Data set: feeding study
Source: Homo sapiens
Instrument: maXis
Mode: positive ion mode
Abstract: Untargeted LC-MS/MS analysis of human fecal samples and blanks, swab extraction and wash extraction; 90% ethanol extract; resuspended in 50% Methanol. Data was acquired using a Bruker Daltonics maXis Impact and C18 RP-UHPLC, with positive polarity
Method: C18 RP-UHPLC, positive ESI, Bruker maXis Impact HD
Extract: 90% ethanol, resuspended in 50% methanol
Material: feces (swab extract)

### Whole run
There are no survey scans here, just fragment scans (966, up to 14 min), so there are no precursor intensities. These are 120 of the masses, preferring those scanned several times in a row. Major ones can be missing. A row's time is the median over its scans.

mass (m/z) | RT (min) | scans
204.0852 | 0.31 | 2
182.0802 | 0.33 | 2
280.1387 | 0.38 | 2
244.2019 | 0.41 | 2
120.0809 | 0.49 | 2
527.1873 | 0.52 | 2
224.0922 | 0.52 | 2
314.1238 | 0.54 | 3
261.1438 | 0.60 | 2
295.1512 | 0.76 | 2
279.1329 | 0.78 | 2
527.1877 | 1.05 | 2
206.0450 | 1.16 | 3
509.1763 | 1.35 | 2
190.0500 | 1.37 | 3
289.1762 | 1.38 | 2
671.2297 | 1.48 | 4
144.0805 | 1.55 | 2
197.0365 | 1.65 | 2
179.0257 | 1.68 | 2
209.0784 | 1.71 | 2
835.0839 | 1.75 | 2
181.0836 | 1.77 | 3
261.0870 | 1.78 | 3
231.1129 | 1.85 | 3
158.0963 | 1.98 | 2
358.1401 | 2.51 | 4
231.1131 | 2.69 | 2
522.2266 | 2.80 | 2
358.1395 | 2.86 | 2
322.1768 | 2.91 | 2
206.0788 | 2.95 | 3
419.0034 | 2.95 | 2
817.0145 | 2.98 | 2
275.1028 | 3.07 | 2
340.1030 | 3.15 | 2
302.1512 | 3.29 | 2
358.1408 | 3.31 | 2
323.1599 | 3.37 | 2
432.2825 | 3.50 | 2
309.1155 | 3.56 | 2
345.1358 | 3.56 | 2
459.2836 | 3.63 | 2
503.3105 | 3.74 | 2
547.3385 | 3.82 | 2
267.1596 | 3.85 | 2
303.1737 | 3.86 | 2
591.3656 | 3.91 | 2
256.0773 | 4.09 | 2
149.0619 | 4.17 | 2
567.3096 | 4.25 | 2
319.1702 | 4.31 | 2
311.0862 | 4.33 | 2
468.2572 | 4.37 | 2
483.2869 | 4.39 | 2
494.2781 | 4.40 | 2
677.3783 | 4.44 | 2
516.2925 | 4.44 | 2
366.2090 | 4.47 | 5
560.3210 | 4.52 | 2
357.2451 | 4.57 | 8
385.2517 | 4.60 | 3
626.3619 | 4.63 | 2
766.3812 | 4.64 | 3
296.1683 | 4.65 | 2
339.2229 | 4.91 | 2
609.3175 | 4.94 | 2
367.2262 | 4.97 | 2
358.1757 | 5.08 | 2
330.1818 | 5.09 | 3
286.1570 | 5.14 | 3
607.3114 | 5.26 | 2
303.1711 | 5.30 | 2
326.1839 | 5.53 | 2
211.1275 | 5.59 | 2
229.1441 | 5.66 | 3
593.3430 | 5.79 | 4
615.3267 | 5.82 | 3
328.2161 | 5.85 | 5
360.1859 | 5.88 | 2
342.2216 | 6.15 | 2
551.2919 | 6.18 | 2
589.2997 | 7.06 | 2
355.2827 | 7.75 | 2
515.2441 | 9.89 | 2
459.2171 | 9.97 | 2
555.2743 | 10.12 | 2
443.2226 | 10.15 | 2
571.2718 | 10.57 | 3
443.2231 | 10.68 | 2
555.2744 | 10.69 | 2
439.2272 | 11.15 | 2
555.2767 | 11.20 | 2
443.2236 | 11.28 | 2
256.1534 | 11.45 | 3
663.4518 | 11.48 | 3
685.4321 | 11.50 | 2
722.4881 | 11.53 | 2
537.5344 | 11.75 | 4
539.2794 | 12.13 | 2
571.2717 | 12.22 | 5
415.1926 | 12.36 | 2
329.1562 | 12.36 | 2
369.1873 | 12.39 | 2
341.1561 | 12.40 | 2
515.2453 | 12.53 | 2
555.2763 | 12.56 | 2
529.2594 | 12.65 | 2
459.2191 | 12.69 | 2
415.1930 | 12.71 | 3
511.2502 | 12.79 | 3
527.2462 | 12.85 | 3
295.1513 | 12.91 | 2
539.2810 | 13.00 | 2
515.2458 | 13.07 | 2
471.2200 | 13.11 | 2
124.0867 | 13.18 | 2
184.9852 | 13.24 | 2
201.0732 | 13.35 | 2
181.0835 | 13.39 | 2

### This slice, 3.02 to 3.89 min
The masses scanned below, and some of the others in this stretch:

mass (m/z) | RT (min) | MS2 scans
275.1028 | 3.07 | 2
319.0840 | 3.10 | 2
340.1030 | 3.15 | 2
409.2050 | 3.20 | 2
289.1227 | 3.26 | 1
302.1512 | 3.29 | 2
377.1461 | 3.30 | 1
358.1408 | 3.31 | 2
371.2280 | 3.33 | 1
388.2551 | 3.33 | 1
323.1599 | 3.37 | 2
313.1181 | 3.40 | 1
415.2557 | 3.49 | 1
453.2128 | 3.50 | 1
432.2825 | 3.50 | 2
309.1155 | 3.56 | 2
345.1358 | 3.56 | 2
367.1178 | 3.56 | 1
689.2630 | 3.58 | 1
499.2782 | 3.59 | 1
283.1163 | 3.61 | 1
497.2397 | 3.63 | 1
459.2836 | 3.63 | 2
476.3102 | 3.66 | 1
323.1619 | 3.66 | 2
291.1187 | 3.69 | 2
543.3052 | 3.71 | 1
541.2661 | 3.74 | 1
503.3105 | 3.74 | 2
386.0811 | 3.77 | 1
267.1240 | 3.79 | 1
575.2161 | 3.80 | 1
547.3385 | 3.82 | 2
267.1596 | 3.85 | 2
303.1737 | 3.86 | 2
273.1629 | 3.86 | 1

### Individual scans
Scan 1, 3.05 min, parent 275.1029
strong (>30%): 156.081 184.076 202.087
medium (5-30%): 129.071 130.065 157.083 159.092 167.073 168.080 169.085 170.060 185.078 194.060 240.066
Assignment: Formula candidates: C14H15N2O4+ 0.84. If right, neutral C14H14N2O4, [M+H]+. Under C14H15N2O4+: fragment formulas: 240.066 C14H10NO3+, 202.087 C12H12NO2+, 194.060 C13H8NO+, 184.076 C12H10NO+, 170.060 C11H8NO+, 168.080 C12H10N+, 159.092 C10H11N2+, 156.081 C11H10N+, 130.065 C9H8N+, 129.071 C10H9+. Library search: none.

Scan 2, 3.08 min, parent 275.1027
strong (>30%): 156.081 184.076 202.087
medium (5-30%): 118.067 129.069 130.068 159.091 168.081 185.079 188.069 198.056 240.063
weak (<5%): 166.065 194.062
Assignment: Formula candidates: C14H15N2O4+ 0.73. If right, neutral C14H14N2O4, [M+H]+. Under C14H15N2O4+: peaks explained: 202.087 C12H12NO2+, 198.056 C12H8NO2+, 188.069 C11H10NO2+, 184.076 C12H10NO+, 168.081 C12H10N+, 166.065 C12H8N+, 159.091 C10H11N2+, 156.081 C11H10N+, 129.069 C10H9+. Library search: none.

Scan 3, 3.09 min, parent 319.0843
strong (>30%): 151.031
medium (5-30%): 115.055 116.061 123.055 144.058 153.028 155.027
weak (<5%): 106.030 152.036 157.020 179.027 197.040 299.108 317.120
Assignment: Ion formula probably C16H16ClN2O3+.
Peak formulas, by exact mass:
  115.055: C9H7+
  116.061: C9H8+•
  144.058: C7H11ClN+
  151.031: C9H8Cl+
  155.027: C8H8ClO+

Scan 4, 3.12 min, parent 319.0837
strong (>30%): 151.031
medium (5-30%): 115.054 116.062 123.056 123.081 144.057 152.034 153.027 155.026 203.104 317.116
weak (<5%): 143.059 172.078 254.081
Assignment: Ion formula probably C16H16ClN2O3+.
Peak formulas, by exact mass:
  115.054: C9H7+
  116.062: C9H8+•
  123.056: C6H7N2O+
  123.081: C8H11O+
  143.059: C9H7N2+
  144.057: C7H11ClN+
  151.031: C9H8Cl+
  155.026: C8H8ClO+
  254.081: C15H12NO3+

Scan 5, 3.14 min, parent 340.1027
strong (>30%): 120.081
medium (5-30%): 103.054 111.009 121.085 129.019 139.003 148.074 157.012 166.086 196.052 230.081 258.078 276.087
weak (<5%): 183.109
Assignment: Fragments with one fitting formula: 129.019 C5H5O4+, 120.081 C8H10N+, 111.009 C5H3O3+, 103.054 C8H7+. Commonly read as 120.081 (phenylalanine immonium), though other structures fit. No confident formula. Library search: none.

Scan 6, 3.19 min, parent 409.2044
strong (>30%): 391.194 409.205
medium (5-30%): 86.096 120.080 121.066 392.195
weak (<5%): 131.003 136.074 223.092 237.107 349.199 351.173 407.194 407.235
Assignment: Precursor loses H2O to 391.194. Fragments with one fitting formula: 121.066 C8H9O+, 86.096 C5H12N+. No confident formula. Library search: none.

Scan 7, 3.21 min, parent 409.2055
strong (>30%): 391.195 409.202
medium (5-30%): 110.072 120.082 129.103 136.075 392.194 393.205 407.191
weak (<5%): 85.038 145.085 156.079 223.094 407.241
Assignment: Precursor loses H2O to 391.195. Fragments with one fitting formula: 129.103 C6H13N2O+. No confident formula. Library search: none.

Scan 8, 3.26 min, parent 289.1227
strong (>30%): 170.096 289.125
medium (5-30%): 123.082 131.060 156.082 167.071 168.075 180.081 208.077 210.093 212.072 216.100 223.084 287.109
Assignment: Fragments with one fitting formula: 170.096 C12H12N+, 131.060 C8H7N2+. No confident formula. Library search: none.

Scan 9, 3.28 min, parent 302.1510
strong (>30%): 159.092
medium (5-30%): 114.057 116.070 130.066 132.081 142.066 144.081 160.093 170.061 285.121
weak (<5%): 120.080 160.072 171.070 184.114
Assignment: Likely trp-pro, NC(Cc1c[nH]c2ccccc12)C(=O)N1CCCC1C(=O)O or a close isomer (C16H19N3O3, [M+H]+). Class: Carboxylic acids and derivatives.
Peak formulas, by exact mass:
  116.070: C5H10NO2+
  130.066: C9H8N+
  132.081: C9H10N+
  142.066: C10H8N+
  144.081: C10H10N+
  159.092: C10H11N2+
  160.072: C5H10N3O3+
  170.061: C11H8NO+
  285.121: C16H17N2O3+

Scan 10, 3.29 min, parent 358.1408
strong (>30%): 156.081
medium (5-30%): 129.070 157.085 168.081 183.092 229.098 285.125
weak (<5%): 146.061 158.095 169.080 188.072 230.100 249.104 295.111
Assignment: Ion formula probably C18H20N3O5+.
Peak formulas, by exact mass:
  129.070: C10H9+
  156.081: C11H10N+
  168.081: C12H10N+
  183.092: C12H11N2+
  229.098: C13H13N2O2+
  285.125: C16H17N2O3+

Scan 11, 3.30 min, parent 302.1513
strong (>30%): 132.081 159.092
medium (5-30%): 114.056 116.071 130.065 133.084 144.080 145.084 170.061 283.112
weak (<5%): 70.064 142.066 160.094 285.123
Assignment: Likely trp-pro, NC(Cc1c[nH]c2ccccc12)C(=O)N1CCCC1C(=O)O or a close isomer (C16H19N3O3, [M+H]+). Class: Carboxylic acids and derivatives.
Peak formulas, by exact mass:
  116.071: C5H10NO2+
  130.065: C9H8N+
  132.081: C9H10N+
  142.066: C10H8N+
  144.080: C10H10N+
  159.092: C10H11N2+
  170.061: C11H8NO+
  285.123: C16H17N2O3+

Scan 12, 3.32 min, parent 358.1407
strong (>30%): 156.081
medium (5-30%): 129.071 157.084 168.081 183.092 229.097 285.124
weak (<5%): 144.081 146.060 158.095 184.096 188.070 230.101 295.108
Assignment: Ion formula probably C18H20N3O5+.
Peak formulas, by exact mass:
  129.071: C10H9+
  156.081: C11H10N+
  168.081: C12H10N+
  183.092: C12H11N2+
  229.097: C13H13N2O2+
  285.124: C16H17N2O3+
  295.108: C17H15N2O3+

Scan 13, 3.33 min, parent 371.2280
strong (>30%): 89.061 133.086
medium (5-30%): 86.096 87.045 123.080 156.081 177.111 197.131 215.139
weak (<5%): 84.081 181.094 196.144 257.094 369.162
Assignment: [M+H]+ of C16H34O9, probably Octaethylene glycol, OCCOCCOCCOCCOCCOCCOCCOCCO. Class: Organooxygen compounds.
Peak formulas, by exact mass:
  87.045: C4H7O2+
  89.061: C4H9O2+ (*CCOCCO)
  123.080: C8H11O+
  133.086: C6H13O3+ (*CCOCCOCCO)
  197.131: C15H17+
Ranked candidates for C16H34O9 [M+H]+:
  Octaethylene glycol, OCCOCCOCCOCCOCCOCCOCCOCCO (0.72)
  none of these (0.28)

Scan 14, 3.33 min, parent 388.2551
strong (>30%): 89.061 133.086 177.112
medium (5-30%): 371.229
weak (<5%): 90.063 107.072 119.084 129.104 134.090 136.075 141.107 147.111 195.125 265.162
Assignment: Appears at about the same time as scan 13, and together they fit one molecule, C16H34O9, as [M+H]+ there and [M+NH4]+ here. [M+NH4]+ of C16H34O9, probably Octaethylene glycol, OCCOCCOCCOCCOCCOCCOCCOCCO. Class: Organooxygen compounds.
Peak formulas, by exact mass:
  89.061: C4H9O2+ (*CCOCCO)
  133.086: C6H13O3+ (*CCOCCOCCO)
  371.229: C16H35O9+
Ranked candidates for C16H34O9 [M+NH4]+:
  Octaethylene glycol, OCCOCCOCCOCCOCCOCCOCCOCCO (0.88)
  none of these (0.12)

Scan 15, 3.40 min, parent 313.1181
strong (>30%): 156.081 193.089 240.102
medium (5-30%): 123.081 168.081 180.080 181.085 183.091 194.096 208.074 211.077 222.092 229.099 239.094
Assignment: Ion formula probably C17H17N2O4+.
Peak formulas, by exact mass:
  123.081: C8H11O+
  156.081: C11H10N+
  168.081: C12H10N+
  180.080: C13H10N+
  181.085: C10H13O3+
  183.091: C12H11N2+
  193.089: C14H11N+•
  194.096: C14H12N+
  208.074: C11H12O4+•
  222.092: C15H12NO+
  240.102: C15H14NO2+
Ranked candidates for C17H16N2O4 [M+H]+:
  NC(=O)C1C2C3COC(O3)C(=O)C2C2c3ccccc3C=CN12 (0.23)
  O=C(O)C=C(C(=O)O)C1NCCn2c(-c3ccccc3)ccc21 (0.16)
  O=C(O)c1cc(-c2ccccn2)cc(C2CCNC2C(=O)O)c1 (0.04)
  O=C(O)c1cc(-c2ccncc2)cc(C2CCNC2C(=O)O)c1 (0.04)
  O=C(O)c1cc(-c2cccnc2)cc(C2CCNC2C(=O)O)c1 (0.03)
  none of these (0.50)

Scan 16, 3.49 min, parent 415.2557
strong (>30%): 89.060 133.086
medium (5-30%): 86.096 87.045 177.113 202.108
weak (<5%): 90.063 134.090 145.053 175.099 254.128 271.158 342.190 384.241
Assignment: Fragments with one fitting formula: 89.060 C4H9O2+, 87.045 C4H7O2+, 86.096 C5H12N+. Commonly read as 89.060 (polyethylene glycol unit), though other structures fit. No confident formula. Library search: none.

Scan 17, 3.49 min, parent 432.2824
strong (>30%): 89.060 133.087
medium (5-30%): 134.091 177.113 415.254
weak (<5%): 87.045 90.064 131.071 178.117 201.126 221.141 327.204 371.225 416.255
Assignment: [M+NH4]+ of C18H38O10, probably Nonaethylene glycol, OCCOCCOCCOCCOCCOCCOCCOCCOCCO. Class: Organooxygen compounds.
Peak formulas, by exact mass:
  89.060: C4H9O2+ (*CCOCCO)
  133.087: C6H13O3+ (*CCOCCOCCO)
  415.254: C18H39O10+
Ranked candidates for C18H38O10 [M+NH4]+:
  Nonaethylene glycol, OCCOCCOCCOCCOCCOCCOCCOCCOCCO (0.87)
  none of these (0.13)

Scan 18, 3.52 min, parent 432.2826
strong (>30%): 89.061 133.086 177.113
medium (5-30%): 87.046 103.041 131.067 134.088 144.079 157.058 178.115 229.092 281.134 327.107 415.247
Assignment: [M+NH4]+ of C18H38O10; best candidate, uncertain: Nonaethylene glycol, OCCOCCOCCOCCOCCOCCOCCOCCOCCO. Another ion of the same compound would help confirm this.
Peak formulas, by exact mass:
  133.086: C6H13O3+
  229.092: C7H17O8+

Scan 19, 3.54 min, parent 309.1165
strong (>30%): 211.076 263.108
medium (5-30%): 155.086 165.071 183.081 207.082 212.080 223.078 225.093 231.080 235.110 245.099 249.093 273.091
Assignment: Precursor loses CH2O2 + H2O to 245.099. Fragments with one fitting formula: 155.086 C12H11+. No confident formula. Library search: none.

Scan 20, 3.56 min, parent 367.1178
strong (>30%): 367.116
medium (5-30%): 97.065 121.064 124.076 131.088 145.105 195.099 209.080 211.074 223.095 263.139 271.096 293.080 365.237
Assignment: Ion formula probably C19H20NaO6+. Another ion of the same compound would help confirm this.

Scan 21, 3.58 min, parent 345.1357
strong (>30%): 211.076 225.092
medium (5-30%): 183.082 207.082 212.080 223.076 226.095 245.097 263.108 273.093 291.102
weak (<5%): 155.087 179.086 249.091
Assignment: C19H21O6+; most likely C19H20O6 as [M+H]+. No structure assigned.
Peak formulas, by exact mass:
  179.086: C14H11+
  207.082: C15H11O+
  211.076: C14H11O2+
  223.076: C15H11O2+
  225.092: C15H13O2+
  245.097: C18H13O+
  249.091: C17H13O2+
  263.108: C18H15O2+
  291.102: C19H15O3+
Ranked candidates for C19H20O6 [M+H]+:
  carpinontriol B, O=C1CCc2ccc(O)c(c2)-c2cc(ccc2O)CC(O)C(O)C1O (0.13)
  Carpinontriol A, O=C1CC(O)C(O)Cc2ccc(O)c(c2)-c2cc(ccc2O)CC1O (0.11)
  O=C1CC(O)Cc2ccc(O)c(c2)-c2cc(ccc2O)CC(O)C1O (0.04)
  none of these (0.72)

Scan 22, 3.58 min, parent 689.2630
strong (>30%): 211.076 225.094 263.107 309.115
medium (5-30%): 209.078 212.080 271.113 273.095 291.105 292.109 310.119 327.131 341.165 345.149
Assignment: Appears at about the same time as scan 21, and together they fit one molecule, C19H20O6, as [M+H]+ there and [2M+H]+ here. That would make the ion C38H41O12+.
Peak formulas, by exact mass:
  211.076: C14H11O2+
  263.107: C18H15O2+
  271.113: C20H15O+
  273.095: C12H17O7+
  291.105: C12H19O8+
  292.109: C19H16O3+•
  327.131: C12H23O10+
  345.149: C23H21O3+
Ranked candidates for C19H20O6 [2M+H]+:
  carpinontriol B, O=C1CCc2ccc(O)c(c2)-c2cc(ccc2O)CC(O)C(O)C1O (0.27)
  Carpinontriol A, O=C1CC(O)C(O)Cc2ccc(O)c(c2)-c2cc(ccc2O)CC1O (0.15)
  O=C1CC(O)Cc2ccc(O)c(c2)-c2cc(ccc2O)CC(O)C1O (0.04)
  none of these (0.54)

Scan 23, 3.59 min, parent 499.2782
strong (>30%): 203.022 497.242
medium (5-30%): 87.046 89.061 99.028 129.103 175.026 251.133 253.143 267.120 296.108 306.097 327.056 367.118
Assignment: Fragments with one fitting formula: 129.103 C6H13N2O+, 89.061 C4H9O2+. Commonly read as 89.061 (polyethylene glycol unit), though other structures fit. No confident formula. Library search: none.

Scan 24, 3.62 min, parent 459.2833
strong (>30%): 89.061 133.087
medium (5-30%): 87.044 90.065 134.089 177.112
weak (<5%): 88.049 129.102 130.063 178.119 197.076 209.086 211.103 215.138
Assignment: [M+H]+ of C20H42O11, probably decaethylene glycol, OCCOCCOCCOCCOCCOCCOCCOCCOCCOCCO. Class: Organooxygen compounds.
Peak formulas, by exact mass:
  87.044: C4H7O2+
  89.061: C4H9O2+ (*CCOCCO)
  133.087: C6H13O3+ (*CCOCCOCCO)
Ranked candidates for C20H42O11 [M+H]+:
  decaethylene glycol, OCCOCCOCCOCCOCCOCCOCCOCCOCCOCCO (0.88)
  none of these (0.12)

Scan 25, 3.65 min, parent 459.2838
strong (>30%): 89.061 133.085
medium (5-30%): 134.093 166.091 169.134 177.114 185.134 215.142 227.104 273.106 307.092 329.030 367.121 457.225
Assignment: [M+H]+ of C20H42O11, probably decaethylene glycol, OCCOCCOCCOCCOCCOCCOCCOCCOCCOCCO. Class: Organooxygen compounds. This scan alone may not settle the call.
Peak formulas, by exact mass:
  89.061: C4H9O2+ (*CCOCCO)
  133.085: C6H13O3+ (*CCOCCOCCO)
  185.134: C14H17+
  215.142: C15H19O+
Ranked candidates for C20H42O11 [M+H]+:
  decaethylene glycol, OCCOCCOCCOCCOCCOCCOCCOCCOCCOCCO (0.76)
  none of these (0.24)

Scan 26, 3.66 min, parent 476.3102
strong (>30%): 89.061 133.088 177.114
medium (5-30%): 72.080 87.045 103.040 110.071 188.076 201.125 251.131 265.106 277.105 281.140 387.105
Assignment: Elutes with scan 24, and together they fit one molecule, C20H42O11, as [M+H]+ there and [M+NH4]+ here. So this ion is probably C20H46NO11+.
Peak formulas, by exact mass:
  87.045: C4H7O2+
  103.040: C4H7O3+

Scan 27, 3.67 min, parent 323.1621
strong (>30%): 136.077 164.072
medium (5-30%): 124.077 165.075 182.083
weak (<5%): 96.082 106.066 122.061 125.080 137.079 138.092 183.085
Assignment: Ion formula probably C16H23N2O5+.
Peak formulas, by exact mass:
  136.077: C8H10NO+
  164.072: C9H10NO2+

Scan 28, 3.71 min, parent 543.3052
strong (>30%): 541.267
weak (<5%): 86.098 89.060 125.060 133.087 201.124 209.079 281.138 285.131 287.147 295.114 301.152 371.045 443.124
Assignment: Ion formula probably C24H47O13+. This scan alone may not settle the call. Much of the strong signal is not assigned to this ion.

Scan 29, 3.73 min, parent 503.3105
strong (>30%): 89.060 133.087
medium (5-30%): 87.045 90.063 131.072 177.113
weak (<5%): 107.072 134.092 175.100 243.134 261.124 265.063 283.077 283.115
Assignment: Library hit: undecaethylene glycol; C22H46O12; [M+H]+; C(COCCOCCOCCO)OCCOCCOCCOCCOCCOCCOCCO. Compound class: Organic oxygen compounds / Organooxygen compounds.
Peak formulas, by exact mass:
  89.060: C4H9O2+ (*CCOCCO)
  133.087: C6H13O3+ (*CCOCCOCCO)

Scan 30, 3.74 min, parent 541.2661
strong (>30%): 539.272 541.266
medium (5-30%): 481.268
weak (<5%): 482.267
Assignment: Comes out with scan 29, and the two masses fit one molecule, C22H46O12, as [M+H]+ there and [M+K]+ here. That would make the ion C22H46KO12+.

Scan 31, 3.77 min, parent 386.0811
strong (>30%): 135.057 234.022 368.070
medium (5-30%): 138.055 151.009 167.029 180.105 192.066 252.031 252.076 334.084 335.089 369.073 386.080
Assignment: C16H15F3N3O3S+; most likely C16H14F3N3O3S as [M+H]+. No structure assigned. Class: Benzimidazoles.
Peak formulas, by exact mass:
  135.057: C4H8FN2O2+
  138.055: C7H8NO2+
  234.022: C11H8NO3S+
  252.031: C9H9F3NO2S+
  368.070: C16H13F3N3O2S+
  386.080: precursor
Ranked candidates for C16H14F3N3O3S [M+H]+:
  Cc1c(OCC(F)(F)F)ccnc1CS(=O)c1nc2ccc(O)cc2[nH]1 (0.12)
  OCc1c(OCC(F)(F)F)ccnc1CSc1nc2c(O)cccc2[nH]1 (in silico) (0.10)
  none of these (0.78)

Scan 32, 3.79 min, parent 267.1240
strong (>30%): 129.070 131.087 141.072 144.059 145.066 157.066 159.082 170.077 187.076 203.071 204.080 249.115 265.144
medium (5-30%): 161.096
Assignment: Composition C14H19O5+; not identified further. Another ion of the same compound would help confirm this.

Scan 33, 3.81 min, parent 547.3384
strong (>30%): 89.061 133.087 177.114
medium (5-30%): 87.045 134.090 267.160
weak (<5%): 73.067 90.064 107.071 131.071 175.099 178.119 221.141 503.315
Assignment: Fragments with one fitting formula: 89.061 C4H9O2+, 87.045 C4H7O2+. Commonly read as 89.061 (polyethylene glycol unit), though other structures fit. No confident formula. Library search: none.

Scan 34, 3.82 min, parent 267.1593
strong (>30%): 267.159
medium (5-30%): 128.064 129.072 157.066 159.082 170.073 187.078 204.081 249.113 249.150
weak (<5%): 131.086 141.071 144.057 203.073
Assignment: Composition C15H23O4+; not identified further. This scan alone may not settle the call.

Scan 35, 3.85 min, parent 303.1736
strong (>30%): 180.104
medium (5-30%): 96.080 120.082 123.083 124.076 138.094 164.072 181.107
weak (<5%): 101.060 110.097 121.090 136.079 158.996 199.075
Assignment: Fragments with one fitting formula: 120.082 C8H10N+, 96.080 C6H10N+. Formula candidates: C14H27N2O3S+ 0.17. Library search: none.

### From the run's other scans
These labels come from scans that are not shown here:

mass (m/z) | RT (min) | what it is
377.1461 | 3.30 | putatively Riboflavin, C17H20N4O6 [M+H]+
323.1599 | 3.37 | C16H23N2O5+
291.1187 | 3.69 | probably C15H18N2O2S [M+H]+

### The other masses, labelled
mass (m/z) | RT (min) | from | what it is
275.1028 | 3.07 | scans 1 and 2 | unassigned
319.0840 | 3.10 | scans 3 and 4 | tentatively C16H16ClN2O3+
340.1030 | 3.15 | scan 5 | unassigned
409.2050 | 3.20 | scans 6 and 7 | unassigned
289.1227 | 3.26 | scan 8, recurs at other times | unassigned (perhaps background, or a peak's tail)
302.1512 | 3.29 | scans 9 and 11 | likely trp-pro or an isomer, C16H19N3O3 [M+H]+
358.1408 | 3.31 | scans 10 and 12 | tentatively C18H20N3O5+
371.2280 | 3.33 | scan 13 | likely Octaethylene glycol, C16H34O9 [M+H]+, usually a lab contaminant
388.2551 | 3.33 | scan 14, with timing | probably [M+NH4]+ of the molecule that gives 371.2280 (likely Octaethylene glycol), usually a lab contaminant
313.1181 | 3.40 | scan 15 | tentatively C17H17N2O4+
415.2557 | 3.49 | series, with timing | probably [M+H]+ of the molecule that gives 432.2825 (likely Nonaethylene glycol), usually a lab contaminant
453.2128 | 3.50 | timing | probably [M+K]+ of the molecule that gives 432.2825 (likely Nonaethylene glycol), usually a lab contaminant
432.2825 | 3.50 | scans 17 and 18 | likely Nonaethylene glycol, C18H38O10 [M+NH4]+, usually a lab contaminant
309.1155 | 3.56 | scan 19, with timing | probably [M+H-2H2O]+ of the molecule that gives 345.1358 (C19H20O6)
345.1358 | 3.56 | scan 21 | probably C19H20O6 [M+H]+
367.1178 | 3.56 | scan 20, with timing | probably [M+Na]+ of the molecule that gives 345.1358 (C19H20O6)
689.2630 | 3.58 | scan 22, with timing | probably [2M+H]+ of the molecule that gives 345.1358 (C19H20O6)
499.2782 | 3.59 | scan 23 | unassigned
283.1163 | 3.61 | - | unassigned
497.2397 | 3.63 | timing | probably [M+K]+ of the molecule that gives 459.2836 (likely decaethylene glycol), usually a lab contaminant
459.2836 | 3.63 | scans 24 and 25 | likely decaethylene glycol, C20H42O11 [M+H]+, usually a lab contaminant
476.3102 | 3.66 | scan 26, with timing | probably [M+NH4]+ of the molecule that gives 459.2836 (likely decaethylene glycol), usually a lab contaminant
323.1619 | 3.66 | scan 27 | tentatively C16H23N2O5+
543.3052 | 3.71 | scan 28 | tentatively C24H47O13+ (the spectrum may be mixed)
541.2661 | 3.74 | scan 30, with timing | probably [M+K]+ of the molecule that gives 503.3105 (putatively undecaethylene glycol), usually a lab contaminant
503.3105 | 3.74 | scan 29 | putatively undecaethylene glycol, C22H46O12 [M+H]+, usually a lab contaminant
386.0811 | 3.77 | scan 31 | probably C16H14F3N3O3S [M+H]+
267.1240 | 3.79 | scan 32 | probably C14H19O5+
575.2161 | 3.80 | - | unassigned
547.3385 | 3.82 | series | probably a PEG-type polymer or detergent, one of a series 44.026 Da apart in neutral mass
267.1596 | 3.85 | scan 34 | probably C15H23O4+
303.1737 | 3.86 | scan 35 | unassigned
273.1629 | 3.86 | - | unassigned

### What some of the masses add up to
- At 3.33 min, 2 masses probably come from one molecule, likely Octaethylene glycol (C16H34O9), usually a lab contaminant: 371.2280 [M+H]+ and 388.2551 [M+NH4]+.
- At 3.50 min, 3 masses probably come from one molecule, likely Nonaethylene glycol (C18H38O10), usually a lab contaminant: 432.2825 [M+NH4]+, 415.2557 [M+H]+ and 453.2128 [M+K]+.
- At 3.56 min, 4 masses probably come from one molecule, C19H20O6: 345.1358 [M+H]+, 367.1178 [M+Na]+, 309.1155 [M+H-2H2O]+ and 689.2630 [2M+H]+.
- At 3.63 min, 3 masses probably come from one molecule, likely decaethylene glycol (C20H42O11), usually a lab contaminant: 459.2836 [M+H]+, 476.3102 [M+NH4]+ and 497.2397 [M+K]+.
- At 3.74 min, 2 masses probably come from one molecule, putatively undecaethylene glycol (C22H46O12), usually a lab contaminant: 503.3105 [M+H]+ and 541.2661 [M+K]+.